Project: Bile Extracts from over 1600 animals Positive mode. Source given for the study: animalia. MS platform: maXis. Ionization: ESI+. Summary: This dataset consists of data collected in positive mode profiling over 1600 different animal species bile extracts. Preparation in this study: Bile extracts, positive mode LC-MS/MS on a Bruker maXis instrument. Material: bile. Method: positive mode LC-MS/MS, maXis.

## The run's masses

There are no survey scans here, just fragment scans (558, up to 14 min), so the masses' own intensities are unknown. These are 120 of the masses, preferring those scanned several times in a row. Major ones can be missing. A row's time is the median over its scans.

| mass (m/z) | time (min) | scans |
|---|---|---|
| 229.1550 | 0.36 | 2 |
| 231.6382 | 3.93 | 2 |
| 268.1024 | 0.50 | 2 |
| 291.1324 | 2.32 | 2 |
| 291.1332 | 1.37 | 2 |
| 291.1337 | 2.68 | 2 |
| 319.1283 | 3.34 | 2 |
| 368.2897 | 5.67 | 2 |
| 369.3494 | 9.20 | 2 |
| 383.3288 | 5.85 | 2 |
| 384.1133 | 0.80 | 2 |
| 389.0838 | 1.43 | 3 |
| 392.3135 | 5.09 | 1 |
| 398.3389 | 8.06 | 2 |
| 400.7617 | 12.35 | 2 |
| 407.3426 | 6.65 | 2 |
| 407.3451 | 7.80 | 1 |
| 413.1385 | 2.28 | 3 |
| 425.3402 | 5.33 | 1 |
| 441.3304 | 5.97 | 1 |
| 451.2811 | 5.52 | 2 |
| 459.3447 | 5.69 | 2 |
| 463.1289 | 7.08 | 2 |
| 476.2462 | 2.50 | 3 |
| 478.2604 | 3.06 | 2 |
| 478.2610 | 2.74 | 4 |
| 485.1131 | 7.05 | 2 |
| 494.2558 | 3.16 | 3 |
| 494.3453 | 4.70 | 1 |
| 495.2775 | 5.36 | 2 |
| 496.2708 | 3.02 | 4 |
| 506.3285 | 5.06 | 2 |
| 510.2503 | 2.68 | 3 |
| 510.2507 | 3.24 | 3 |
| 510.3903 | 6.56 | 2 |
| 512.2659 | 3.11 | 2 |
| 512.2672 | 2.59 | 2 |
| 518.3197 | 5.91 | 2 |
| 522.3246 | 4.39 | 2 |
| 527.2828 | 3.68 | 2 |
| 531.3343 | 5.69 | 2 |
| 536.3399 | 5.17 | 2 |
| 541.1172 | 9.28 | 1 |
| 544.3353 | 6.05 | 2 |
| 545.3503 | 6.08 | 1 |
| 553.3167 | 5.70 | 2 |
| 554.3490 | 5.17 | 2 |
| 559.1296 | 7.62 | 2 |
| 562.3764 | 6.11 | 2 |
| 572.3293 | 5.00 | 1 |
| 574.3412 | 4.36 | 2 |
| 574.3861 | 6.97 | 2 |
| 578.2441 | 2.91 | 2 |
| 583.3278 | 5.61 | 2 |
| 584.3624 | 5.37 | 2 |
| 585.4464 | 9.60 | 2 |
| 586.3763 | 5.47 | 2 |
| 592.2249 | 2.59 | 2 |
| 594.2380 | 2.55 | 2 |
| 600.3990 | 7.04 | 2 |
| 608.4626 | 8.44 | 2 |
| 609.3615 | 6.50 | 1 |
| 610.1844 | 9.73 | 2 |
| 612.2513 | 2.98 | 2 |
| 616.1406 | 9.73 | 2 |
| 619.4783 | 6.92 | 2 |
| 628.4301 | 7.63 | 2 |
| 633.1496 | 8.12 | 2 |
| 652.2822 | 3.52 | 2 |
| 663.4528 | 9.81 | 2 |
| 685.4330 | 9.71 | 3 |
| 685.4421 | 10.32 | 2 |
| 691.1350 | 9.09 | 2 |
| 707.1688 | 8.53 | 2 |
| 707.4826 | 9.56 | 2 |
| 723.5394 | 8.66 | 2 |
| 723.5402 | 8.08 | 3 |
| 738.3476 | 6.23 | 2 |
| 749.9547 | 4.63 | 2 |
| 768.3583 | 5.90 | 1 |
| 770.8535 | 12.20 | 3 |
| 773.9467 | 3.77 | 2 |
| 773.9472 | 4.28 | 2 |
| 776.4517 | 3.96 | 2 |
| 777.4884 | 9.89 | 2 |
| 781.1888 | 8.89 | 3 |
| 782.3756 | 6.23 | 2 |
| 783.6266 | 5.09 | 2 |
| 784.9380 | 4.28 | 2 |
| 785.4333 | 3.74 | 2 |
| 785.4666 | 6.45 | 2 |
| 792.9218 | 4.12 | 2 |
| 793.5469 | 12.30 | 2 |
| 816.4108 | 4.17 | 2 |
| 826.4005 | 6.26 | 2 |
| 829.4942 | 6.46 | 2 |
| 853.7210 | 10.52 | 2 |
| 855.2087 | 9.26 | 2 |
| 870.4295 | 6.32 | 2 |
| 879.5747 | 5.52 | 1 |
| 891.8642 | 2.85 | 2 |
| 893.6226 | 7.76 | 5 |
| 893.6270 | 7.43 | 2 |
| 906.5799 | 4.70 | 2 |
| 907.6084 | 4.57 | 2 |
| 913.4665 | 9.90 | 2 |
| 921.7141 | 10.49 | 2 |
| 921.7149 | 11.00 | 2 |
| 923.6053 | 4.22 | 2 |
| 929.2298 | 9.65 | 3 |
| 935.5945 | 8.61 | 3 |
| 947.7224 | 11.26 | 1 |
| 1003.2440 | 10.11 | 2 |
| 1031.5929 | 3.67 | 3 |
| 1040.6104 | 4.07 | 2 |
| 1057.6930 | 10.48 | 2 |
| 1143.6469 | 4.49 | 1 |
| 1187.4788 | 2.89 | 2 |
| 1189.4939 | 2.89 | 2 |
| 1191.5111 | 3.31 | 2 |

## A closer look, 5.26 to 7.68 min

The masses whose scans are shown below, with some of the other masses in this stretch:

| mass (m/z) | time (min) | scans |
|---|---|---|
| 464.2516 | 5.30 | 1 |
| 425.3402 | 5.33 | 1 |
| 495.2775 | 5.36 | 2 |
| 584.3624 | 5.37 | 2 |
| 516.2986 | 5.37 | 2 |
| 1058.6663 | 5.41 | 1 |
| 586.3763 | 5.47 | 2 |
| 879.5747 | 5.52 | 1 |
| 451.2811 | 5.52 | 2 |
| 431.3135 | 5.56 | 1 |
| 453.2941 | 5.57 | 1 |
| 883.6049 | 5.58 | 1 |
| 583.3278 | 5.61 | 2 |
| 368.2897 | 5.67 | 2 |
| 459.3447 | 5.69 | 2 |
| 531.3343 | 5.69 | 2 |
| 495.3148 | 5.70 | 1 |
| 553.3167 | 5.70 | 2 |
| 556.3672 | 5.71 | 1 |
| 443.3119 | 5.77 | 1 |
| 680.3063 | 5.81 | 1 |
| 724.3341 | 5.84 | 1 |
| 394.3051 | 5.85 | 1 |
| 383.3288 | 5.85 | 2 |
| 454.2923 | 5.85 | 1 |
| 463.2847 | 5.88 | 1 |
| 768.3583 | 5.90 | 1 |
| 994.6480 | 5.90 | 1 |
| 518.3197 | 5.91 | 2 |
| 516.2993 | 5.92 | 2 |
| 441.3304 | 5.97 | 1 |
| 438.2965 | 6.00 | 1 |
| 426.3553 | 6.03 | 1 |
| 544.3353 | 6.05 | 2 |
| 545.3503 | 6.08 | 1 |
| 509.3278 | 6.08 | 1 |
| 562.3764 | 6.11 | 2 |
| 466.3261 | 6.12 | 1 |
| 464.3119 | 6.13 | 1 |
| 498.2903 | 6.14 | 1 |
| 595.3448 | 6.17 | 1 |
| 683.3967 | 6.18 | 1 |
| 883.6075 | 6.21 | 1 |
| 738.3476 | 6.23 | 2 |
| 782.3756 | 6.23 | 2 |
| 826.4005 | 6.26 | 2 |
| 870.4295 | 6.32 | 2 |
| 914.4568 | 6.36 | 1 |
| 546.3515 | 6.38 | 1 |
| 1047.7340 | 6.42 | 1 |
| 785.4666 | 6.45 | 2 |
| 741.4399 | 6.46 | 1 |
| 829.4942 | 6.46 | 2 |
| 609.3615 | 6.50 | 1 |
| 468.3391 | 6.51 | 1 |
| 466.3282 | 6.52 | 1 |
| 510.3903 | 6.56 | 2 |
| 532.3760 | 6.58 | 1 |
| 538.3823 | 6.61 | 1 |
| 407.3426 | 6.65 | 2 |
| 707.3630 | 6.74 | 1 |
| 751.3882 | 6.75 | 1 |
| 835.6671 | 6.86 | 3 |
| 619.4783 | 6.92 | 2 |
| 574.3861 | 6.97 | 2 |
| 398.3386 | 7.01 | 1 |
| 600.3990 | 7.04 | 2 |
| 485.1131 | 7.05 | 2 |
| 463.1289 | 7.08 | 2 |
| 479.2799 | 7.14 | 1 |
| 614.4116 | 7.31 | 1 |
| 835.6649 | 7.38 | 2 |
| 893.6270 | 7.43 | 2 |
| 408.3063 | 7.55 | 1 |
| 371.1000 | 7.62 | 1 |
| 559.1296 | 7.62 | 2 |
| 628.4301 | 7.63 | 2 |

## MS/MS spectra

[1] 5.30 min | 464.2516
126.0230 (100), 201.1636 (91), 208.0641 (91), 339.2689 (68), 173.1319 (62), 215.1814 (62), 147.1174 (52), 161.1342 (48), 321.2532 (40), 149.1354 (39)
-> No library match. No confident formula. Fragments with one fitting formula: 147.1174 C11H15+.

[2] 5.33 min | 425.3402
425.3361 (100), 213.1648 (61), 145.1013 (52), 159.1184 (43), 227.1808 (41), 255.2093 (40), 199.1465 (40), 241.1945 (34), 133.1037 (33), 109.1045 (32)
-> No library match. No confident formula.

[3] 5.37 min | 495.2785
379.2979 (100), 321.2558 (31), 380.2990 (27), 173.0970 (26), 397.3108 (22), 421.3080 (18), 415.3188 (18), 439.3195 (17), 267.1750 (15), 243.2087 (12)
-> Composition C27H43O6S+; not identified further.

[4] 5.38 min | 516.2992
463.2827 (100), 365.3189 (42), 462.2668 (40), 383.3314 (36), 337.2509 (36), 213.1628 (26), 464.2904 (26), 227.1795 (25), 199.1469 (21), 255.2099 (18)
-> Composition C26H46NO7S+; not identified further. (p = 0.97). Likely class: Steroids and steroid derivatives. A better scan would help confirm this.
Peaks: 199.1469: C15H19+ | 213.1628: C16H21+ | 227.1795: C17H23+ | 255.2099: C19H27+ | 337.2509: C24H33O+ | 462.2668: C26H40NO4S+ (3 H2O lost)

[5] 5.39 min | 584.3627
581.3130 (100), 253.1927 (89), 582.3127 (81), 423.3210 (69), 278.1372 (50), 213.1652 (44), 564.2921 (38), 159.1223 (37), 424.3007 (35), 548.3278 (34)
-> Ion formula probably C31H54NO7S+. A better scan would help confirm this. (p = 0.78).
Peaks: 213.1652: C16H21+

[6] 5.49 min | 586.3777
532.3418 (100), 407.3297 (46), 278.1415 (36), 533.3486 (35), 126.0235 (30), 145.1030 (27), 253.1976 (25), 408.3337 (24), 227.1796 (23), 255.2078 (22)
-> Likely formula C31H55NO7S ([M+H]+, ion C31H56NO7S+). (p = 0.77). Likely class: Steroids and steroid derivatives.
Peaks: 126.0235: C2H8NO3S+ | 145.1030: C11H13+ | 227.1796: C17H23+ | 407.3297: C29H43O+ | 532.3418: C31H50NO4S+ (3 H2O lost) | 533.3486: C28H53O7S+ (C3H3N lost)

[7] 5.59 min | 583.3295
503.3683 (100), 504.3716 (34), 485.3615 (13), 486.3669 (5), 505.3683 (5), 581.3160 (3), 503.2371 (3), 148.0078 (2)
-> Ion formula probably C29H52NaO8S+. (p = 0.80). Likely class: Steroids and steroid derivatives.
Peaks: 485.3615: C29H50NaO4+ (H2O4S lost) | 503.3683: C29H52NaO5+ (SO3 lost)

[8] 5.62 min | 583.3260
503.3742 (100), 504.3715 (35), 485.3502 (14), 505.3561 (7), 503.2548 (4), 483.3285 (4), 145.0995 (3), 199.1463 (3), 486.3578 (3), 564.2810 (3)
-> Ion formula probably C29H52NaO8S+. (p = 0.80). Likely class: Steroids and steroid derivatives.
Peaks: 503.3742: C29H52NaO5+ (SO3 lost) | 505.3561: C28H50NaO6+ (CH2O2S lost)

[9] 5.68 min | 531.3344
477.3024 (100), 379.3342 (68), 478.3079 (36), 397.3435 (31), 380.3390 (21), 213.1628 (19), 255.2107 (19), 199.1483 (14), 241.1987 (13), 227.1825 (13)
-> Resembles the [M+H]+ spectrum of a known compound (CC(CCCC(C)(O)COS(=O)(=O)O)C1CCC2C3C(O)CC4CC(O)CCC4(C)C3CC(O)C12C, m/z 533.3143); the precursor differs by +CH2 -O. 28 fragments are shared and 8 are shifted. Ion C28H51O7S+, neutral C28H50O7S. The formula is firmer than the structure.
Peaks: 199.1483: C15H19+ | 213.1628: C16H21+ | 227.1825: C14H27S+ | 241.1987: C15H29S+ | 255.2107: C19H27+ | 477.3024: C28H45O4S+ (3 H2O lost)

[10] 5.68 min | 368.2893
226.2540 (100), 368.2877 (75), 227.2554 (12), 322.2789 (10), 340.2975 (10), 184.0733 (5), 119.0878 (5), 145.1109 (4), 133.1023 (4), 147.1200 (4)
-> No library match. Tentative formulas, best first: C20H38N3O3+, score 0.14.

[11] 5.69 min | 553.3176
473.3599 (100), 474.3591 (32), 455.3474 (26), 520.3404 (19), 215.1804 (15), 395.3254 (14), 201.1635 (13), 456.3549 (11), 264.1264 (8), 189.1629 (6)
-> Appears at about the same time as scan 9, and together they fit one molecule, C28H50O7S, as [M+H]+ there and [M+Na]+ here. So this ion is probably C28H50NaO7S+.
Peaks: 215.1804: C16H23+ | 395.3254: C26H44NaO+ | 455.3474: C28H48NaO3+ (H2O4S lost) | 473.3599: C28H50NaO4+ (SO3 lost)

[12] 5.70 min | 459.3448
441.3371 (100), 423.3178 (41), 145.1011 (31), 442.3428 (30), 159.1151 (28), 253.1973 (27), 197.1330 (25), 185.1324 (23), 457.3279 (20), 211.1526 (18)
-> Ion formula probably C29H47O4+. (p = 0.55).
Peaks: 145.1011: C11H13+ | 185.1324: C14H17+ | 197.1330: C15H17+ | 253.1973: C19H25+ | 441.3371: C29H45O3+ (H2O lost)

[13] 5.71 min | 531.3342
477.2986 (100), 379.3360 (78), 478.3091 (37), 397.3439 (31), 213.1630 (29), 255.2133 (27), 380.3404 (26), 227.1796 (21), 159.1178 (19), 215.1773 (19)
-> Composition C28H51O7S+; not identified further.

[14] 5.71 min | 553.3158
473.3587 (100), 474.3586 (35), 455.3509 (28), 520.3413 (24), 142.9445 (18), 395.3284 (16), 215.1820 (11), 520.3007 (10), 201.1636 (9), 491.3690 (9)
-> Comes out with scan 9, and the two masses fit one molecule, C28H50O7S, as [M+H]+ there and [M+Na]+ here. So this ion is probably C28H50NaO7S+.
Peaks: 395.3284: C26H44NaO+ | 455.3509: C28H48NaO3+ (H2O4S lost) | 473.3587: C28H50NaO4+ (SO3 lost)

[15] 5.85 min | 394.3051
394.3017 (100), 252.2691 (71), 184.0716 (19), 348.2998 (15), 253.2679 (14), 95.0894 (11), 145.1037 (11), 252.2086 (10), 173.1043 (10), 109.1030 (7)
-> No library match. Tentative formulas, best first: C22H40N3O3+, score 0.75. If right, neutral C22H39N3O3, [M+H]+. If C22H40N3O3+: assigned product ions: 348.2998 C21H38N3O+, 252.2691 C17H34N+, 252.2086 C14H26N3O+, 184.0716 C7H10N3O3+, 109.1030 C8H13+. Neutral losses: CH2O2 to 348.2998.

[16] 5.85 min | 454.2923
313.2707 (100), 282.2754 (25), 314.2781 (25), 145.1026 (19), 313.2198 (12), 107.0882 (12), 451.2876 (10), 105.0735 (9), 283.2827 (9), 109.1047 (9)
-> LPE 16:0, C21H44NO7P, [M+H]+; lysophosphatidylethanolamine by its class-specific fragments.
Peaks: 145.1026: C11H13+

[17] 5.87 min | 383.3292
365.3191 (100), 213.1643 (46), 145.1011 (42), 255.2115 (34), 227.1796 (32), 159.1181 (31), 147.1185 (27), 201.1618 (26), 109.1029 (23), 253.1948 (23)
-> Likely formula C27H46O3 ([M+H-2H2O]+, ion C27H43O+). (p = 0.78). Likely class: Steroids and steroid derivatives.
Chance of each structure for C27H46O3 [M+H-2H2O]+: 11% CC(C)=CCCC(C)C1CCC2C3C(O)CC4CC(O)CCC4(C)C3CC(O)C12C | 89% other
Peaks: 109.1029: C8H13+ | 145.1011: C11H13+ | 147.1185: C11H15+ | 159.1181: C12H15+ | 213.1643: C16H21+ | 227.1796: C17H23+ | 253.1948: C19H25+ | 255.2115: C19H27+ | 365.3191: C27H41+ (H2O lost)

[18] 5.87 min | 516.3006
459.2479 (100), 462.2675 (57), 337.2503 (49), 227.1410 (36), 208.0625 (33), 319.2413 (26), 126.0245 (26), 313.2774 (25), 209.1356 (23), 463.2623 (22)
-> Composition C26H46NO7S+; not identified further. (p = 1.00). Likely class: Steroids and steroid derivatives.
Peaks: 209.1356: C13H21S+ | 319.2413: C24H31+ | 337.2503: C24H33O+ | 462.2675: C26H40NO4S+ (3 H2O lost)

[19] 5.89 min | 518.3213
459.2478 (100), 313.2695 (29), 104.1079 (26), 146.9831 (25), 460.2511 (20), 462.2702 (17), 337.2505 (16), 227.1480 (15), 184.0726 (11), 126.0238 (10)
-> Likely formula C24H50NO7P ([M+Na]+, ion C24H50NNaO7P+). (p = 1.00). Likely class: Glycerophospholipids.
Peaks: 104.1079: C5H14NO+ | 459.2478: C21H41NaO7P+ (C3H9N lost)

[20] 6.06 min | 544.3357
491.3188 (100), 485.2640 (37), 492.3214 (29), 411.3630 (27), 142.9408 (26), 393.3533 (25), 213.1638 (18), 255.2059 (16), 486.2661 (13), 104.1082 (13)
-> Likely formula C26H52NO7P ([M+Na]+, ion C26H52NNaO7P+). (p = 0.90). Likely class: Glycerophospholipids. A better scan would help confirm this.
Peaks: 104.1082: C5H14NO+ | 485.2640: C23H43NaO7P+ (C3H9N lost) | 491.3188: C25H48O7P+ (CH4NNa lost)

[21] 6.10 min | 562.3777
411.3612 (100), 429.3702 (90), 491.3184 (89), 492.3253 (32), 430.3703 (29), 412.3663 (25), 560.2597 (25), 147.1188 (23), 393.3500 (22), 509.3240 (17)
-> Ion formula probably C29H56NO7S+. A better scan would help confirm this.

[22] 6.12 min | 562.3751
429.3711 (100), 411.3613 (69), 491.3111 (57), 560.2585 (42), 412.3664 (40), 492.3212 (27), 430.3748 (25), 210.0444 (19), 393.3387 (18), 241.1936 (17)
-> Ion formula probably C29H56NO7S+. A better scan would help confirm this.

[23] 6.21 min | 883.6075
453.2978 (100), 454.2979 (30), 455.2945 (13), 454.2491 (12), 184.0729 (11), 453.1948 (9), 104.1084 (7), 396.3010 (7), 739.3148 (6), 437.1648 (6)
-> Ion formula probably C54H84NaO8+. Another ion of the same compound would help confirm this. (p = 0.53).
Peaks: 437.1648: C25H25O7+ | 453.1948: C26H29O7+

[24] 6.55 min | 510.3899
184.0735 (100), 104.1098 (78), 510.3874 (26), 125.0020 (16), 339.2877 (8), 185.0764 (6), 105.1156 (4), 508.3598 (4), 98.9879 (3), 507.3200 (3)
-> Likely formula C26H56NO6P ([M+H]+, ion C26H57NO6P+). (p = 0.82). Likely class: Glycerophospholipids. A better scan would help confirm this.
Peaks: 184.0735: C5H15NO4P+ | 510.3874: precursor

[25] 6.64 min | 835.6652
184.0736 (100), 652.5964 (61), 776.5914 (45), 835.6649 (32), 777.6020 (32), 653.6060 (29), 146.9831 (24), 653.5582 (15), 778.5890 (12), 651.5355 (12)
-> Composition C47H93N2NaO6P+; not identified further. (p = 0.93). Likely class: Sphingolipids.
Peaks: 776.5914: C44H84NNaO6P+ (C3H9N lost) | 835.6649: precursor

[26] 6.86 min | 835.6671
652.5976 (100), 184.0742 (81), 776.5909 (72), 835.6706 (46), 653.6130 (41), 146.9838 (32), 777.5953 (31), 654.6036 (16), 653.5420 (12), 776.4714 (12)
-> Lipid SM 42:2;O2 (C47H93N2O6P, [M+Na]+); chains and positions are not fixed. (p = 0.96).
Peaks: 146.9838: C4H4O4P+ | 776.5909: C44H84NNaO6P+ (C3H9N lost) | 835.6706: precursor

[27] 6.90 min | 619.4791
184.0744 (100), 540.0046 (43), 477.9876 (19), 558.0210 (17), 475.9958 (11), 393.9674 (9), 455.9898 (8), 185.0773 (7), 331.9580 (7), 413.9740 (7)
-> Level 3: SM 28:1;O2 | C33H67N2O6P | [M+H]+.

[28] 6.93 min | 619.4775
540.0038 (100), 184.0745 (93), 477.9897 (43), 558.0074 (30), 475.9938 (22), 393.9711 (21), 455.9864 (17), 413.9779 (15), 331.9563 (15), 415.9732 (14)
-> [M+H]+ of SM 28:1;O2, C33H67N2O6P (rule-based lipid annotation).

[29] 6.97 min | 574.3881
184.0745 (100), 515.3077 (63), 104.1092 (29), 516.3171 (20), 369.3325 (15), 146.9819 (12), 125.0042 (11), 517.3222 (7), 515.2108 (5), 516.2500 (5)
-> Composition C28H58NNaO7P+; not identified further. (p = 0.96). Likely class: Glycerophospholipids.
Peaks: 146.9819: C2H5NaO4P+ | 515.3077: C25H49NaO7P+ (C3H9N lost)

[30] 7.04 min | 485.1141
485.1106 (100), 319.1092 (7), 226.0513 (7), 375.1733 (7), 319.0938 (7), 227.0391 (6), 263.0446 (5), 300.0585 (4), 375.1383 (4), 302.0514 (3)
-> Ion formula probably C23H21F3N2NaO3S+. Another ion of the same compound would help confirm this. (p = 0.85)

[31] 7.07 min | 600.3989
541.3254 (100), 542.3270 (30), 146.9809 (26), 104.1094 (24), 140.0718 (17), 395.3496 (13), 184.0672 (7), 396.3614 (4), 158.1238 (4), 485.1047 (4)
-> A weak lead: LPC 22:1, C30H60NO7P, [M+Na]+. (p = 0.56).
Peaks: 140.0718: C7H10NO2+ | 146.9809: C2H5NaO4P+ | 541.3254: C27H51NaO7P+ (C3H9N lost)

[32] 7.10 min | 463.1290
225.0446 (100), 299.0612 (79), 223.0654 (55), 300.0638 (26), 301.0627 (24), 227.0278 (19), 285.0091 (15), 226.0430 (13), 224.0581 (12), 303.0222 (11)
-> Reads as siloxane background ion. (p = 0.99)

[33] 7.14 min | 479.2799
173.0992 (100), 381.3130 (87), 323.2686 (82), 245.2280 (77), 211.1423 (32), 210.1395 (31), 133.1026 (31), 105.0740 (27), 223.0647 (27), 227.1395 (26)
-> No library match. No confident formula.

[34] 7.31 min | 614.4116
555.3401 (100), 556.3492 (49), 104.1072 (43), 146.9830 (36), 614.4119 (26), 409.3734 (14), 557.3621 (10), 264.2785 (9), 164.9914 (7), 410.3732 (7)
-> Probably LPC 23:1, C31H62NO7P, as [M+Na]+. (p = 0.83).
Peaks: 104.1072: C5H14NO+ | 164.9914: C2H7NaO5P+ | 555.3401: C28H53NaO7P+ (C3H9N lost) | 557.3621: C28H55NaO7P+ (C3H7N lost) | 614.4119: precursor

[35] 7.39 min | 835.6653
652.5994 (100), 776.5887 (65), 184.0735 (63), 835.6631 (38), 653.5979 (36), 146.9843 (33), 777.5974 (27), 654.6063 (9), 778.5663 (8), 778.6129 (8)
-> Lipid SM 42:2;O2 (C47H93N2O6P, [M+Na]+); chains and positions are not fixed. (p = 0.98).
Peaks: 146.9843: C4H4O4P+ | 776.5887: C44H84NNaO6P+ (C3H9N lost) | 777.5974: C43H83N2NaO6P+ (C4H10 lost) | 778.6129: C44H86NNaO6P+ (C3H7N lost) | 835.6631: precursor

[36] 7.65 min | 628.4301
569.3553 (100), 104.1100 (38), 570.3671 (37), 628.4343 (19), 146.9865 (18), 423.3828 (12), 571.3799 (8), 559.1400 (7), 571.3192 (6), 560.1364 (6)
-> Lipid LPC 24:1 (C32H64NO7P, [M+Na]+); chains and positions are not fixed. (p = 0.93).
Peaks: 569.3553: C29H55NaO7P+ (C3H9N lost) | 571.3799: C29H57NaO7P+ (C3H7N lost) | 628.4343: precursor

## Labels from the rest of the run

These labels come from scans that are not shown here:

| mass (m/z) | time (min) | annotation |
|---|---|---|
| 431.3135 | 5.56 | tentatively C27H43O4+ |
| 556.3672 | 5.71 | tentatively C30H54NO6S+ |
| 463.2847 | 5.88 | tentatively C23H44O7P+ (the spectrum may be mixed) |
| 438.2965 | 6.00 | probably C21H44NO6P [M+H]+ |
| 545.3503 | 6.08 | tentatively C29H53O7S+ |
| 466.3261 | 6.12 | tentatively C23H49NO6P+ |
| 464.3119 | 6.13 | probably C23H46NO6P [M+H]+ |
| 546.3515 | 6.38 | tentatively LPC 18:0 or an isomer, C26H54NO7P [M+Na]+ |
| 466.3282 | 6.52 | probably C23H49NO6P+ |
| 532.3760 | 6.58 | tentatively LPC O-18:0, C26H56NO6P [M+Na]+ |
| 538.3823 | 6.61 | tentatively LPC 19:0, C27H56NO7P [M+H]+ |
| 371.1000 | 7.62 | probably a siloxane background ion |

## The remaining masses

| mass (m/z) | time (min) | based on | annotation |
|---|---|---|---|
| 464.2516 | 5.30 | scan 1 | unlabelled |
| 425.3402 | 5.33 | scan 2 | unlabelled |
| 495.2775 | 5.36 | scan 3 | probably C27H43O6S+ |
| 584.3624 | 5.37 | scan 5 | tentatively C31H54NO7S+ |
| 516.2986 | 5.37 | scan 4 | probably C26H46NO7S+ |
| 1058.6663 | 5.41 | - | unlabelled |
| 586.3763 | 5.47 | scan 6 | probably C31H55NO7S [M+H]+ |
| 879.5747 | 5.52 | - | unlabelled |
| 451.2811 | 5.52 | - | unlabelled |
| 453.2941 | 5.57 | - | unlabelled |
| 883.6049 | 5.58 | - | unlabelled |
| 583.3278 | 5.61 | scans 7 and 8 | tentatively C29H52NaO8S+ |
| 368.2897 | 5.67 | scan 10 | unlabelled |
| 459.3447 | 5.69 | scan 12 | tentatively C29H47O4+ |
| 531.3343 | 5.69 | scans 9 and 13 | probably C28H50O7S [M+H]+ |
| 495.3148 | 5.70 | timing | probably [M+H-2H2O]+ of the molecule that gives 531.3343 (C28H50O7S) |
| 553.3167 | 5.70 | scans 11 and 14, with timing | probably [M+Na]+ of the molecule that gives 531.3343 (C28H50O7S) |
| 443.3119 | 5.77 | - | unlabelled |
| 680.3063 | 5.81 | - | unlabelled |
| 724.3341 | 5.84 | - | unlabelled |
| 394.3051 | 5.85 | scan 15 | unlabelled |
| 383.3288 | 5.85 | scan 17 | probably C27H46O3 [M+H-2H2O]+ |
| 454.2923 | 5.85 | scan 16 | LPE 16:0, C21H44NO7P [M+H]+ |
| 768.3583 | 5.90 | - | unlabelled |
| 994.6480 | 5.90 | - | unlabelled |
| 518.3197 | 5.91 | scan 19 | probably C24H50NO7P [M+Na]+ |
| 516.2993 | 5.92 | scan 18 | C26H46NO7S+ |
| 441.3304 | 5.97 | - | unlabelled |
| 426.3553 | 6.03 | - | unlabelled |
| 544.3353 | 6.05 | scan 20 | probably C26H52NO7P [M+Na]+ |
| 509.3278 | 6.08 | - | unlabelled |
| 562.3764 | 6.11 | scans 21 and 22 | tentatively C29H56NO7S+ |
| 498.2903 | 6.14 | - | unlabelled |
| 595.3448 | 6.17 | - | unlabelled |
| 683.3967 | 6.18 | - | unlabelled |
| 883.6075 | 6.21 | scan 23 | tentatively C54H84NaO8+ |
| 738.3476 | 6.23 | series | probably an ethoxylated polymer, one of a series with steps of C2H4O |
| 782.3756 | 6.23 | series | probably an ethoxylated polymer, one of a series with steps of C2H4O |
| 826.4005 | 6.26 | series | probably an ethoxylated polymer, one of a series with steps of C2H4O |
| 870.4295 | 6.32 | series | probably an ethoxylated polymer, one of a series with steps of C2H4O |
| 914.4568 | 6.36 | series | probably an ethoxylated polymer, one of a series with steps of C2H4O |
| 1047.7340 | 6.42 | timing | probably [2M+H]+ of the molecule that gives 546.3515 (tentatively LPC 18:0 or an isomer) |
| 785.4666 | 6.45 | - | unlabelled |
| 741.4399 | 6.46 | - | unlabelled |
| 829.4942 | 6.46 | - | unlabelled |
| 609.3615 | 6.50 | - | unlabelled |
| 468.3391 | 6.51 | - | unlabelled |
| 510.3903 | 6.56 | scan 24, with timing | probably [M+H]+ of the molecule that gives 532.3760 (tentatively LPC O-18:0) |
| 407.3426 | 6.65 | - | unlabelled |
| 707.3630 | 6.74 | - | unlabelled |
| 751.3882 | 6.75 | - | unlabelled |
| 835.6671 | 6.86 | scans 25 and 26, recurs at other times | SM 42:2;O2, C47H93N2O6P [M+Na]+ (perhaps background, or a peak's tail) |
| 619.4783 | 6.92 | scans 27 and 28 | SM 28:1;O2, C33H67N2O6P [M+H]+ |
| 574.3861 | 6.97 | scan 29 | C28H58NNaO7P+ |
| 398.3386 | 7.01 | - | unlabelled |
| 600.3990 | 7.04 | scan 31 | tentatively LPC 22:1, C30H60NO7P [M+Na]+ |
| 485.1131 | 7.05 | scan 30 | tentatively C23H21F3N2NaO3S+ |
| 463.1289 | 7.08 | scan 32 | probably a siloxane background ion |
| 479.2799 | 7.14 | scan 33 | unlabelled |
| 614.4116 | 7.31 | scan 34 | likely LPC 23:1, C31H62NO7P [M+Na]+ |
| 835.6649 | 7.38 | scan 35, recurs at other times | SM 42:2;O2, C47H93N2O6P [M+Na]+ (perhaps background, or a peak's tail) |
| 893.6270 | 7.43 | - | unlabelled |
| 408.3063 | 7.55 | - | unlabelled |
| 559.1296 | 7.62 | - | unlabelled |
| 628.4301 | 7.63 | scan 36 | LPC 24:1, C32H64NO7P [M+Na]+ |

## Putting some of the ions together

- At 5.69 min, 3 masses probably come from one molecule, C28H50O7S: 531.3343 [M+H]+, 553.3167 [M+Na]+ and 495.3148 [M+H-2H2O]+.
- At 6.38 min, 2 masses probably come from one molecule, tentatively LPC 18:0 or an isomer (C26H54NO7P): 546.3515 [M+Na]+ and 1047.7340 [2M+H]+.
- At 6.58 min, 2 masses probably come from one molecule, tentatively LPC O-18:0 (C26H56NO6P): 532.3760 [M+Na]+ and 510.3903 [M+H]+.